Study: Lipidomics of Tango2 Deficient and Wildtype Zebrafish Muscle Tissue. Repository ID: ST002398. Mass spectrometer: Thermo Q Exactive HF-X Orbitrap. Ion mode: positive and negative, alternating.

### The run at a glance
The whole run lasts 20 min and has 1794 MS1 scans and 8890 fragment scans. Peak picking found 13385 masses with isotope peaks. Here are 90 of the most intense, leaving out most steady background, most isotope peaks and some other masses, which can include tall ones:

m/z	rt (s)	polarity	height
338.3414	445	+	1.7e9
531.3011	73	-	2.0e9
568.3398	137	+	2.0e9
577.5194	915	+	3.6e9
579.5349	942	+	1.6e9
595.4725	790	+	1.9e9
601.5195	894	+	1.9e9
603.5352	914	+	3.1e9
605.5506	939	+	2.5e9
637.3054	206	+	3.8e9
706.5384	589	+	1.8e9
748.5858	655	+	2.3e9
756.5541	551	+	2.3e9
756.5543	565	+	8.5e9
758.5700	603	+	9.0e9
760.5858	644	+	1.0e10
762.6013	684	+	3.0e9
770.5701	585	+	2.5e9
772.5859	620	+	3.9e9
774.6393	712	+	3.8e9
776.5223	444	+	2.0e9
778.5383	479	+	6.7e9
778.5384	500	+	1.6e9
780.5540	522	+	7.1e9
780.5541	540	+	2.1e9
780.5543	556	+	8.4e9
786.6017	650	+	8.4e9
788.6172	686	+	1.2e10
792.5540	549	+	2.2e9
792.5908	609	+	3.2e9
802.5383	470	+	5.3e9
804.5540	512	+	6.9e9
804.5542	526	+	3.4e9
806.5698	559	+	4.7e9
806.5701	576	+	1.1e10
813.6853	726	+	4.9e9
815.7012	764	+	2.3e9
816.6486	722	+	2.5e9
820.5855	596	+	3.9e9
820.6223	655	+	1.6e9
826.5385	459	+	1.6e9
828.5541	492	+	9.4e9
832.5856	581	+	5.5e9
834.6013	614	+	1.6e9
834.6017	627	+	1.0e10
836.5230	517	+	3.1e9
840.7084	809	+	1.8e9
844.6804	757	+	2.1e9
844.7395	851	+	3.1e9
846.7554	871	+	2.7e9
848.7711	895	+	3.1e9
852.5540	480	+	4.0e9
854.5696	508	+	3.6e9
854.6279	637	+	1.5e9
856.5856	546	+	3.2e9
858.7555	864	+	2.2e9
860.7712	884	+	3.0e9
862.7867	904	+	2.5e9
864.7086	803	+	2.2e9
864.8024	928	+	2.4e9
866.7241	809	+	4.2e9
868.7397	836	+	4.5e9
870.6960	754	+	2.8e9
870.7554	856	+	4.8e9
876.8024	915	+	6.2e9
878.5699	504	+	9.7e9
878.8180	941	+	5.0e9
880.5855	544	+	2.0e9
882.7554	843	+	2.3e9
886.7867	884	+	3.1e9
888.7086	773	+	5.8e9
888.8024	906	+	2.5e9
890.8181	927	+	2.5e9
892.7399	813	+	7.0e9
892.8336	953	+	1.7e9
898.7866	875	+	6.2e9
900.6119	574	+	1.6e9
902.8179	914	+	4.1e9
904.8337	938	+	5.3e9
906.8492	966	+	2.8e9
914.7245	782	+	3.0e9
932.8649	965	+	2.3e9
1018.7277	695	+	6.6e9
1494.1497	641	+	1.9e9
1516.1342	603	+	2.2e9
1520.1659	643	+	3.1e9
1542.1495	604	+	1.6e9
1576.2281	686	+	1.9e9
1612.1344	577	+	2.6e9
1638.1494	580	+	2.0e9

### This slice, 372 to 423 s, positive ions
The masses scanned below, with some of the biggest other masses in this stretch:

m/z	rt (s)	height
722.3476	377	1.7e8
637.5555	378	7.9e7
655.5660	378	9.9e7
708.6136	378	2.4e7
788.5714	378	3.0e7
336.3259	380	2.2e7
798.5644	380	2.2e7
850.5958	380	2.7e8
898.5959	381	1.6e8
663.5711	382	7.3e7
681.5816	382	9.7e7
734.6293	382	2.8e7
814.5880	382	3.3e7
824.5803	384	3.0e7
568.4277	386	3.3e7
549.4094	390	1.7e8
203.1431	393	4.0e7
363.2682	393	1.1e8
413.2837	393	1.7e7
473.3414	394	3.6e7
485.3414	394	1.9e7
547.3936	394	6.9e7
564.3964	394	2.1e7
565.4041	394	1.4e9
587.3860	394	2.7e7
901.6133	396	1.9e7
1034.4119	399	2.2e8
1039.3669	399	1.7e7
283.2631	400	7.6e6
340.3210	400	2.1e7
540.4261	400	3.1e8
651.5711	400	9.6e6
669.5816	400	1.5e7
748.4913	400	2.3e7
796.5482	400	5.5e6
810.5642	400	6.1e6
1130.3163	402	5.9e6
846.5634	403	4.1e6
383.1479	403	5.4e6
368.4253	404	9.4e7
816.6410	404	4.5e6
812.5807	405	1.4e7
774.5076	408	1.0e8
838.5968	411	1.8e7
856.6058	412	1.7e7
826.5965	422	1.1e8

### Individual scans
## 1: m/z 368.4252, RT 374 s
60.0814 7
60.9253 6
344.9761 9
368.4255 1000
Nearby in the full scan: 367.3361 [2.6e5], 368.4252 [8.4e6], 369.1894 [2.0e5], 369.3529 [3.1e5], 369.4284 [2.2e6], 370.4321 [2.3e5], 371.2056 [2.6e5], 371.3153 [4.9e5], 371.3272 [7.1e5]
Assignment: Best ion formula, uncertain: C25H54N+. A better scan would help confirm this.

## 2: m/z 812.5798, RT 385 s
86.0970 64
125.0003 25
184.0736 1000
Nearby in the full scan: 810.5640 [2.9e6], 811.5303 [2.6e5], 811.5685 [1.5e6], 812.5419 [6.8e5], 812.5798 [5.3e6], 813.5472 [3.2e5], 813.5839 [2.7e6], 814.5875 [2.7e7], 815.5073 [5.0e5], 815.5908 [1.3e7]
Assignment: Best ion formula, uncertain: C45H83NO9P+.
Peak formulas, by exact mass: 86.0970 C5H12N+; 184.0736 C5H15NO4P+

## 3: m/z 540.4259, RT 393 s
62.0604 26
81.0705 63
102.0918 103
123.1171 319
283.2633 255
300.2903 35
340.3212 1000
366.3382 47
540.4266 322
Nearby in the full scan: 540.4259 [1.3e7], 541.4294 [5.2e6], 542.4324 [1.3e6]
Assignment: The ion is C31H58NO6+.
Peak formulas, by exact mass: 81.0705 C6H9+; 102.0918 C5H12NO+; 123.1171 C9H15+; 283.2633 C18H35O2+; 340.3212 C21H42NO2+; 366.3382 C23H44NO2+; 540.4266 C31H58NO6+ precursor

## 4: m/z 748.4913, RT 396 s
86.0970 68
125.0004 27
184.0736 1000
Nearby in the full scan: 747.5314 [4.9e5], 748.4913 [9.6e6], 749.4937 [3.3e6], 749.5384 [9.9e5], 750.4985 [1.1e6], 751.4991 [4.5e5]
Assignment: Ion C42H71NO8P+, likely [M+H]+ of C42H70NO8P; structure open.
Peak formulas, by exact mass: 86.0970 C5H12N+; 184.0736 C5H15NO4P+

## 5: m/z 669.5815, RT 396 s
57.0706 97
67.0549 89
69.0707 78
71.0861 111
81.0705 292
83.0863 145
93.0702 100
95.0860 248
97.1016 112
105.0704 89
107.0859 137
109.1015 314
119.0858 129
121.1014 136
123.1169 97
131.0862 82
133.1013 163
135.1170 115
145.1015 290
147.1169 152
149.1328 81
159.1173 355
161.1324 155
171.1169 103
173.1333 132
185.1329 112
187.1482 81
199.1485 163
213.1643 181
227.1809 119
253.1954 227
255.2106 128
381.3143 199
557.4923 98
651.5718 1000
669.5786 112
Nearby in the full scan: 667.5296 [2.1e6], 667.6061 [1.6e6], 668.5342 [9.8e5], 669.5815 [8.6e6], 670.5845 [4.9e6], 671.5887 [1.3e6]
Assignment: Best ion formula, uncertain: C44H77O4+.
Peak formulas, by exact mass: 57.0706 C4H9+; 67.0549 C5H7+; 69.0707 C5H9+; 71.0861 C5H11+; 81.0705 C6H9+; 83.0863 C6H11+; 93.0702 C7H9+; 95.0860 C7H11+; 97.1016 C7H13+; 105.0704 C8H9+; 107.0859 C8H11+; 109.1015 C8H13+; 119.0858 C9H11+; 121.1014 C9H13+; 123.1169 C9H15+; 131.0862 C10H11+; 133.1013 C10H13+; 135.1170 C10H15+; 145.1015 C11H13+; 147.1169 C11H15+; 149.1328 C11H17+; 159.1173 C12H15+; 161.1324 C12H17+; 171.1169 C13H15+; 173.1333 C13H17+; 185.1329 C14H17+; 187.1482 C14H19+; 199.1485 C15H19+; 213.1643 C16H21+; 227.1809 C17H23+; 253.1954 C19H25+; 651.5718 C44H75O3+; 669.5786 C44H77O4+ precursor

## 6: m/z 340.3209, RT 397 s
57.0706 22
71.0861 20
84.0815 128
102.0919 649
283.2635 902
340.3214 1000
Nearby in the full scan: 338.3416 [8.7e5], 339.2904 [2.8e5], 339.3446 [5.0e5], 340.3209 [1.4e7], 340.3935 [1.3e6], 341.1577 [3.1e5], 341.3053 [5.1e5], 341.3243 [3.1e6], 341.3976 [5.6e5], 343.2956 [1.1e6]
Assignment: Comes out with scan 3, which has this ion among its fragments, so it may be a piece broken off in the ion source. Going by this scan only: The ion is C21H42NO2+.
Peak formulas, by exact mass: 84.0815 C5H10N+; 102.0919 C5H12NO+; 283.2635 C18H35O2+; 340.3214 C21H42NO2+ precursor
Candidates for C21H43NO3 [M+H-H2O]+, with the chance of each: 0.19 N-(2-hydroxyethyl)-N-(2-hydroxypropyl)hexadecanamide, CCCCCCCCCCCCCCCC(=O)N(CCO)CC(C)O; 0.81 something else

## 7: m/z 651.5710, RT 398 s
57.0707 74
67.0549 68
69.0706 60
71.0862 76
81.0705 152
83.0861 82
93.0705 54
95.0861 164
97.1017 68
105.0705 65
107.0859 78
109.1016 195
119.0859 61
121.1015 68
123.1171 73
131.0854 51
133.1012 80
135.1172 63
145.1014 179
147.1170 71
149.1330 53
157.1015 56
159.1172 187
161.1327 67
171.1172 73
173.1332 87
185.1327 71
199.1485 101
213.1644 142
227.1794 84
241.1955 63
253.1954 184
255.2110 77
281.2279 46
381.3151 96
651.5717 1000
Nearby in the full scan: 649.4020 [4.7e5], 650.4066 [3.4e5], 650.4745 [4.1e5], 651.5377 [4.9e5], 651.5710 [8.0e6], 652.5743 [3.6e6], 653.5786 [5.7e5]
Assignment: Comes out with scan 5, whose fragments include this mass, so it may be a piece formed before the scan. Going by this scan only: Tentative formulas, best first: C44H75O3+ 0.87. The first would be C44H74O3 as [M+H]+. Assuming C44H75O3+: assigned product ions: 281.2279 C21H29+, 255.2110 C19H27+, 253.1954 C19H25+, 241.1955 C18H25+, 213.1644 C16H21+, 199.1485 C15H19+, 185.1327 C14H17+, 173.1332 C13H17+, 171.1172 C13H15+, 161.1327 C12H17+, 159.1172 C12H15+, 157.1015 C12H13+, 149.1330 C11H17+, 147.1170 C11H15+, 145.1014 C11H13+, 135.1172 C10H15+, 133.1012 C10H13+, 131.0854 C10H11+, 123.1171 C9H15+, 121.1015 C9H13+, 119.0859 C9H11+, 109.1016 C8H13+, 107.0859 C8H11+, 105.0705 C8H9+, 97.1017 C7H13+, 95.0861 C7H11+, 93.0705 C7H9+, 83.0861 C6H11+, 81.0705 C6H9+, 71.0862 C5H11+, 69.0706 C5H9+, 67.0549 C5H7+, 57.0707 C4H9+.

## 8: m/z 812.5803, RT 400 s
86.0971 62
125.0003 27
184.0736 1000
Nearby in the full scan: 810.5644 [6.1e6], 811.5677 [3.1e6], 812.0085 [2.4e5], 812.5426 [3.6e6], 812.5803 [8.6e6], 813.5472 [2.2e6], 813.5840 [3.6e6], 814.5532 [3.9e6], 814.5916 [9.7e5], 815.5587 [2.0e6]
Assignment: Best ion formula, uncertain: C45H83NO9P+.
Peak formulas, by exact mass: 86.0971 C5H12N+; 184.0736 C5H15NO4P+

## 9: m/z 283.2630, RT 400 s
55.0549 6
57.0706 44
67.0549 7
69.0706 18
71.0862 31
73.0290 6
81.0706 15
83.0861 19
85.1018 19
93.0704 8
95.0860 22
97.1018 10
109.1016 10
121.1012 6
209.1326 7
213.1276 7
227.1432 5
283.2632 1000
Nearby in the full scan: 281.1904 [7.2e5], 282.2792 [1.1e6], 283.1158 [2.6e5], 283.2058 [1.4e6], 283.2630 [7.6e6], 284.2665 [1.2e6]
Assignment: Comes out with scan 3, which has this ion among its fragments, so it may be a piece formed before the scan. From this scan alone: The ion is C18H35O2+.
Peak formulas, by exact mass: 55.0549 C4H7+; 57.0706 C4H9+; 67.0549 C5H7+; 69.0706 C5H9+; 71.0862 C5H11+; 73.0290 C3H5O2+; 81.0706 C6H9+; 83.0861 C6H11+; 85.1018 C6H13+; 93.0704 C7H9+; 95.0860 C7H11+; 97.1018 C7H13+; 109.1016 C8H13+; 121.1012 C9H13+; 283.2632 C18H35O2+ precursor

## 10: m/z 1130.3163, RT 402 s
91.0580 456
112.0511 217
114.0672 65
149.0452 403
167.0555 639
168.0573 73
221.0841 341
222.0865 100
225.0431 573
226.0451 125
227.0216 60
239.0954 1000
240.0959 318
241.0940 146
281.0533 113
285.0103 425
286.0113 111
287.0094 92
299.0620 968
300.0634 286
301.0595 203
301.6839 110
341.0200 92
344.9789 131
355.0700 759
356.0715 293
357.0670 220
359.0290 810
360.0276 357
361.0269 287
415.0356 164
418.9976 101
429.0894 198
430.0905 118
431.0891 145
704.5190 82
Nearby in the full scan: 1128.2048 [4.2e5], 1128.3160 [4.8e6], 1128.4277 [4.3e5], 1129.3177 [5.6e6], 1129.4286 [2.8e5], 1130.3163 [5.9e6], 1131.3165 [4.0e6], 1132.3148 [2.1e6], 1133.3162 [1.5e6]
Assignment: Low-mass fragments fit 149.0452 C5H9O5+, 112.0511 C4H6N3O+.

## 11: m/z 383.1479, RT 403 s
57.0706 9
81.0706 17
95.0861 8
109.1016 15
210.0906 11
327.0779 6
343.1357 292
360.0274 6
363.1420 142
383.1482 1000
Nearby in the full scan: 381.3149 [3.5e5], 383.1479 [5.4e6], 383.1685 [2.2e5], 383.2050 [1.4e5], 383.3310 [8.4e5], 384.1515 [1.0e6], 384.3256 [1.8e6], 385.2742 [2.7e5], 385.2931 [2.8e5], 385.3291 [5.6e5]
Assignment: Precursor loses HF to 363.1420. Low-mass fragments fit 109.1016 C8H13+, 81.0706 C6H9+.

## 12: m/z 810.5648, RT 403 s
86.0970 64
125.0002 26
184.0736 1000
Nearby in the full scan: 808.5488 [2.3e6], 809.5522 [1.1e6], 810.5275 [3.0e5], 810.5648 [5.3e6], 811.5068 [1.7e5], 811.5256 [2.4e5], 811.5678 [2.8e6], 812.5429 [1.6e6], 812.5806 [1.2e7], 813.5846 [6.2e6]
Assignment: Best ion formula, uncertain: C45H81NO9P+.
Peak formulas, by exact mass: 86.0970 C5H12N+; 184.0736 C5H15NO4P+

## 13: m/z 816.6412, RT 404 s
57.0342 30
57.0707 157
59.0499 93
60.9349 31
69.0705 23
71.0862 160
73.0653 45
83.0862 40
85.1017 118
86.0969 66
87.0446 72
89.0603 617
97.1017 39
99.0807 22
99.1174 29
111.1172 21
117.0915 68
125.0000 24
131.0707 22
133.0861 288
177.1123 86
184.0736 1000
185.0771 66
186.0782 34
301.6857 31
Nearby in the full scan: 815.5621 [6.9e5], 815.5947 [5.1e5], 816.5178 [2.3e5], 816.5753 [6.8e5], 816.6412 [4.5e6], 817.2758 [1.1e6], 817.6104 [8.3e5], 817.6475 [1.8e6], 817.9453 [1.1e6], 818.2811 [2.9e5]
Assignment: Low-mass fragments fit 117.0915 C6H13O2+, 89.0603 C4H9O2+, 87.0446 C4H7O2+, 86.0969 C5H12N+, 85.1017 C6H13+, 71.0862 C5H11+, 59.0499 C3H7O+, 57.0707 C4H9+. Commonly read as 89.0603 (polyethylene glycol unit), though other structures fit.

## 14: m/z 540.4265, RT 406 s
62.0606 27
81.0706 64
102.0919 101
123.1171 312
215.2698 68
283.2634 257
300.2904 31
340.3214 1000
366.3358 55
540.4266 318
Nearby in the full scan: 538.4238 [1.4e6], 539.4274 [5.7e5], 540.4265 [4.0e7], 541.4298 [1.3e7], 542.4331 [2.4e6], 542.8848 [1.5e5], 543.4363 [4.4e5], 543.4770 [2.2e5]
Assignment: The ion is C31H58NO6+. Class: Fatty Acyls.
Peak formulas, by exact mass: 81.0706 C6H9+; 102.0919 C5H12NO+; 123.1171 C9H15+; 283.2634 C18H35O2+; 340.3214 C21H42NO2+; 540.4266 C31H58NO6+ precursor

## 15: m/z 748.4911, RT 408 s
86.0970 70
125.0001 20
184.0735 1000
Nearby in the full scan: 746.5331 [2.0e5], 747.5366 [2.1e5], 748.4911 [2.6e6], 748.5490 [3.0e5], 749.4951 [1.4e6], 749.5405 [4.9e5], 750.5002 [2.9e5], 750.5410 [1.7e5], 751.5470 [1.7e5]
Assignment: phosphatidylcholine; PC 34:7; C42H70NO8P; [M+H]+.
Peak formulas, by exact mass: 86.0970 C5H12N+; 184.0735 C5H15NO4P+

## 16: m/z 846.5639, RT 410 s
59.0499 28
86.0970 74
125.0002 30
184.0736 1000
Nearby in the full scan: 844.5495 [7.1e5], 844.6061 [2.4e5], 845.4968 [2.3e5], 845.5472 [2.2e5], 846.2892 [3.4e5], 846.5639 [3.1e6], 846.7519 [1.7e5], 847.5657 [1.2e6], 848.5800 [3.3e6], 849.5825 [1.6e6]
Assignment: The ion is C46H82NNaO9P+. Another ion of the same compound would help confirm this.
Peak formulas, by exact mass: 86.0970 C5H12N+

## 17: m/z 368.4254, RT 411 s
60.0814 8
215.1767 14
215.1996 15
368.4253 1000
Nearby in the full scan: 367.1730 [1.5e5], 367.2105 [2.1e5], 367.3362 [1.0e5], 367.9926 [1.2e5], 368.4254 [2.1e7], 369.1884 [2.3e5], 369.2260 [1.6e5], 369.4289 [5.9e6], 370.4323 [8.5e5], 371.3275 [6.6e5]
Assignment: Best ion formula, uncertain: C25H54N+. A better scan would help confirm this.

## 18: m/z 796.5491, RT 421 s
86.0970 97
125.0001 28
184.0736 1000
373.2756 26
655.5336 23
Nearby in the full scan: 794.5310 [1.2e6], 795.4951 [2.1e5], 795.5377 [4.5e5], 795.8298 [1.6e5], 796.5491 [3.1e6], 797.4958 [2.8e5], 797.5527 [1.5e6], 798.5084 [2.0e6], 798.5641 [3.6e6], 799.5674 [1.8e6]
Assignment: Ion C44H79NO9P+, likely [M+H]+ of C44H78NO9P; structure open.
Peak formulas, by exact mass: 86.0970 C5H12N+; 184.0736 C5H15NO4P+

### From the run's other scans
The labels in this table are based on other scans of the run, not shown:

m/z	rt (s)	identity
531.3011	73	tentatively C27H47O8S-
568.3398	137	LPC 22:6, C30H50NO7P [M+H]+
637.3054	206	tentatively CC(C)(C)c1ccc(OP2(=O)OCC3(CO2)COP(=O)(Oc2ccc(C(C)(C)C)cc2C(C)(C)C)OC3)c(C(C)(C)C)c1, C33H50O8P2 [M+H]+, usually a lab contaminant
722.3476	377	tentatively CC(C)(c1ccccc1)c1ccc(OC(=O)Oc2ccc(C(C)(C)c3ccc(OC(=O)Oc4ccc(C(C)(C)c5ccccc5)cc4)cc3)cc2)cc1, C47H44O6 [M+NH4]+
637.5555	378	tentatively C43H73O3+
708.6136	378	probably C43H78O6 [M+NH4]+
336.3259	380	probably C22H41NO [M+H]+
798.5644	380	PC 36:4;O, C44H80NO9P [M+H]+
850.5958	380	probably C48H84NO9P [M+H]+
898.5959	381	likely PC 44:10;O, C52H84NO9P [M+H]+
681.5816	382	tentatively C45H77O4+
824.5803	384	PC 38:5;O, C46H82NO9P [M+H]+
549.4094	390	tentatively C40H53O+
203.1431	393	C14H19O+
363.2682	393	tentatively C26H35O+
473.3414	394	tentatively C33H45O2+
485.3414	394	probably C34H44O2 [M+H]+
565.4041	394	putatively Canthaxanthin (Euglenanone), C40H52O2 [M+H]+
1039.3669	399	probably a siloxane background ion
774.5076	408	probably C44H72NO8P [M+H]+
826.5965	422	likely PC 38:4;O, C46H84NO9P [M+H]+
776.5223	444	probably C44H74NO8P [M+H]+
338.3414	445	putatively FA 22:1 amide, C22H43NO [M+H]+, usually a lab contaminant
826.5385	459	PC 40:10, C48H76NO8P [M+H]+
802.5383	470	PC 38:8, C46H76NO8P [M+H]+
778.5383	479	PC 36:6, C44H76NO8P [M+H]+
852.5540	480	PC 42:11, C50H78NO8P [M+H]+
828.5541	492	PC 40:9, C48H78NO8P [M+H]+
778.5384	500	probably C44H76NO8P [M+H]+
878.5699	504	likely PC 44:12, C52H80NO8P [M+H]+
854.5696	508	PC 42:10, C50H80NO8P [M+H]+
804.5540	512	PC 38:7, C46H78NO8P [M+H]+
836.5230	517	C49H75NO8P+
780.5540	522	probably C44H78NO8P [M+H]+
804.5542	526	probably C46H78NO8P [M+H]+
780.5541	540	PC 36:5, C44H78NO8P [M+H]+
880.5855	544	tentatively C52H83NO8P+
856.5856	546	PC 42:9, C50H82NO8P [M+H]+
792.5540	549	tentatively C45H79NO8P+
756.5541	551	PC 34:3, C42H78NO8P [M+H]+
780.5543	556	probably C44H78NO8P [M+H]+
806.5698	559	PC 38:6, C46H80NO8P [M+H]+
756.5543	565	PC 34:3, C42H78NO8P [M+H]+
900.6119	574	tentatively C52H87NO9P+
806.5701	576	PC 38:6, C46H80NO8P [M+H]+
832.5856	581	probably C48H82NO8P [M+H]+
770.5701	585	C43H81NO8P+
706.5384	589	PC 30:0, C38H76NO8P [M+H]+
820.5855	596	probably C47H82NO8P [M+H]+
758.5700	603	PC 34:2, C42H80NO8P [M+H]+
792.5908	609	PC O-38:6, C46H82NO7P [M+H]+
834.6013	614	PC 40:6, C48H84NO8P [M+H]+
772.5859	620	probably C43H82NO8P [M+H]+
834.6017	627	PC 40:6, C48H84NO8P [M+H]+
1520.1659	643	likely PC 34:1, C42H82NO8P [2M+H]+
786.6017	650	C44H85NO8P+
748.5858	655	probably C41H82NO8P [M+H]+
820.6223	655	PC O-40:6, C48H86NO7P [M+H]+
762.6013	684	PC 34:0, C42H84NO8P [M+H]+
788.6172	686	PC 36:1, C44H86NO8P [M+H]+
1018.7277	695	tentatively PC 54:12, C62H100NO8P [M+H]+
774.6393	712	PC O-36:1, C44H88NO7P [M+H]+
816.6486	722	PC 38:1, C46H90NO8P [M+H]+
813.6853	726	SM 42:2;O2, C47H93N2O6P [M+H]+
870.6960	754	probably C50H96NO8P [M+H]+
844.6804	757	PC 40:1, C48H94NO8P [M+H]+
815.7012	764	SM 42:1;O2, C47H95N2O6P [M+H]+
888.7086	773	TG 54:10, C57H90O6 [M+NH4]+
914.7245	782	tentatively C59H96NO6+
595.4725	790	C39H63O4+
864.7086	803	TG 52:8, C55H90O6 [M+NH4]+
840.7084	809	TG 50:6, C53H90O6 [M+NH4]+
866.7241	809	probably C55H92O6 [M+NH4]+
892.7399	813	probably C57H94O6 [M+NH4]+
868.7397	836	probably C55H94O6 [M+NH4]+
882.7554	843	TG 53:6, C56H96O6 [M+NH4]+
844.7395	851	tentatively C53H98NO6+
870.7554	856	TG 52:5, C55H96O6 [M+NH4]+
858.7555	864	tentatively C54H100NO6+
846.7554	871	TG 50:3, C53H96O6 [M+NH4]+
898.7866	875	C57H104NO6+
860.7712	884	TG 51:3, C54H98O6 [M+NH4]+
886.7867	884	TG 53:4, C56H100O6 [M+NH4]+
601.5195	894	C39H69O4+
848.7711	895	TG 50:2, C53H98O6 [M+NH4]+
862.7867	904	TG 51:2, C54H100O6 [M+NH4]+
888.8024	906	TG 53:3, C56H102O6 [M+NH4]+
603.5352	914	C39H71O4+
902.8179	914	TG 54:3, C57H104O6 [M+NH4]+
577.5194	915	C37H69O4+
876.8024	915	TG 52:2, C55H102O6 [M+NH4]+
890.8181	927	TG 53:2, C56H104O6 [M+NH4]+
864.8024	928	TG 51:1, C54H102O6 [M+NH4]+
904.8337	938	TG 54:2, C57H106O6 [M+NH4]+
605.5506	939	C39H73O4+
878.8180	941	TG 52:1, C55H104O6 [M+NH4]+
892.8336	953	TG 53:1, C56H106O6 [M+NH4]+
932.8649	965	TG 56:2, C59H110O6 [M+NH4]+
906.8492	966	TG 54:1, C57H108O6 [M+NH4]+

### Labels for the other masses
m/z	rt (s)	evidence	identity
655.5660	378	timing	probably [M+H-2H2O]+ of the molecule that gives 708.6136 (C43H78O6)
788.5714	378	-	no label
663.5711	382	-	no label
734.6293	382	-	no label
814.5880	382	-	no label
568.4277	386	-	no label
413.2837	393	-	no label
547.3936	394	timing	probably [M+H-H2O]+ of the molecule that gives 565.4041 (putatively Canthaxanthin (Euglenanone))
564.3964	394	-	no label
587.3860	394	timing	probably [M+Na]+ of the molecule that gives 565.4041 (putatively Canthaxanthin (Euglenanone))
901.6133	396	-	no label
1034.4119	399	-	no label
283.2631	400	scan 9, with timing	C18H35O2+, probably an in-source fragment of the molecule that gives 540.4261 (C31H58NO6+)
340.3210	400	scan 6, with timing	C21H42NO2+, probably an in-source fragment of the molecule that gives 540.4261 (C31H58NO6+)
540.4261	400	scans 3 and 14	C31H58NO6+
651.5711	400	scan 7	no label
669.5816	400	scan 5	tentatively C44H77O4+
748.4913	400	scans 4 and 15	PC 34:7, C42H70NO8P [M+H]+
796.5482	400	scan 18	probably C44H78NO9P [M+H]+
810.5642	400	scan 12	tentatively C45H81NO9P+
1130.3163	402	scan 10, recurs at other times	no label (perhaps background, or a peak's tail)
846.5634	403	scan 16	probably C46H82NNaO9P+
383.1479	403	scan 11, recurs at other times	no label (perhaps background, or a peak's tail)
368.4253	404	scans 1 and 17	tentatively C25H54N+
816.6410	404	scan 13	no label
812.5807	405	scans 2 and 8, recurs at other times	tentatively C45H83NO9P+ (perhaps background, or a peak's tail)
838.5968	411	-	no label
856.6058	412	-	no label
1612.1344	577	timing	probably [2M+H]+ of the molecule that gives 806.5701 (PC 38:6)
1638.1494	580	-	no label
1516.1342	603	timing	probably [2M+H]+ of the molecule that gives 758.5700 (PC 34:2)
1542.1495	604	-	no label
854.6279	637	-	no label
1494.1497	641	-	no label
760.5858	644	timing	probably [M+H]+ of the molecule that gives 1520.1659 (likely PC 34:1)
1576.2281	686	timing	probably [2M+H]+ of the molecule that gives 788.6172 (PC 36:1)
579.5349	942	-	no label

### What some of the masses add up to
- At 378 s, 2 masses probably come from one molecule, C43H78O6: 708.6136 [M+NH4]+ and 655.5660 [M+H-2H2O]+.
- At 394 s, 3 masses probably come from one molecule, putatively Canthaxanthin (Euglenanone) (C40H52O2): 565.4041 [M+H]+, 587.3860 [M+Na]+ and 547.3936 [M+H-H2O]+.
- At 576 s, 2 masses probably come from one molecule, PC 38:6 (C46H80NO8P): 806.5701 [M+H]+ and 1612.1344 [2M+H]+.
- At 603 s, 2 masses probably come from one molecule, PC 34:2 (C42H80NO8P): 758.5700 [M+H]+ and 1516.1342 [2M+H]+.
- At 643 s, 2 masses probably come from one molecule, likely PC 34:1 (C42H82NO8P): 1520.1659 [2M+H]+ and 760.5858 [M+H]+.
- At 686 s, 2 masses probably come from one molecule, PC 36:1 (C44H86NO8P): 788.6172 [M+H]+ and 1576.2281 [2M+H]+.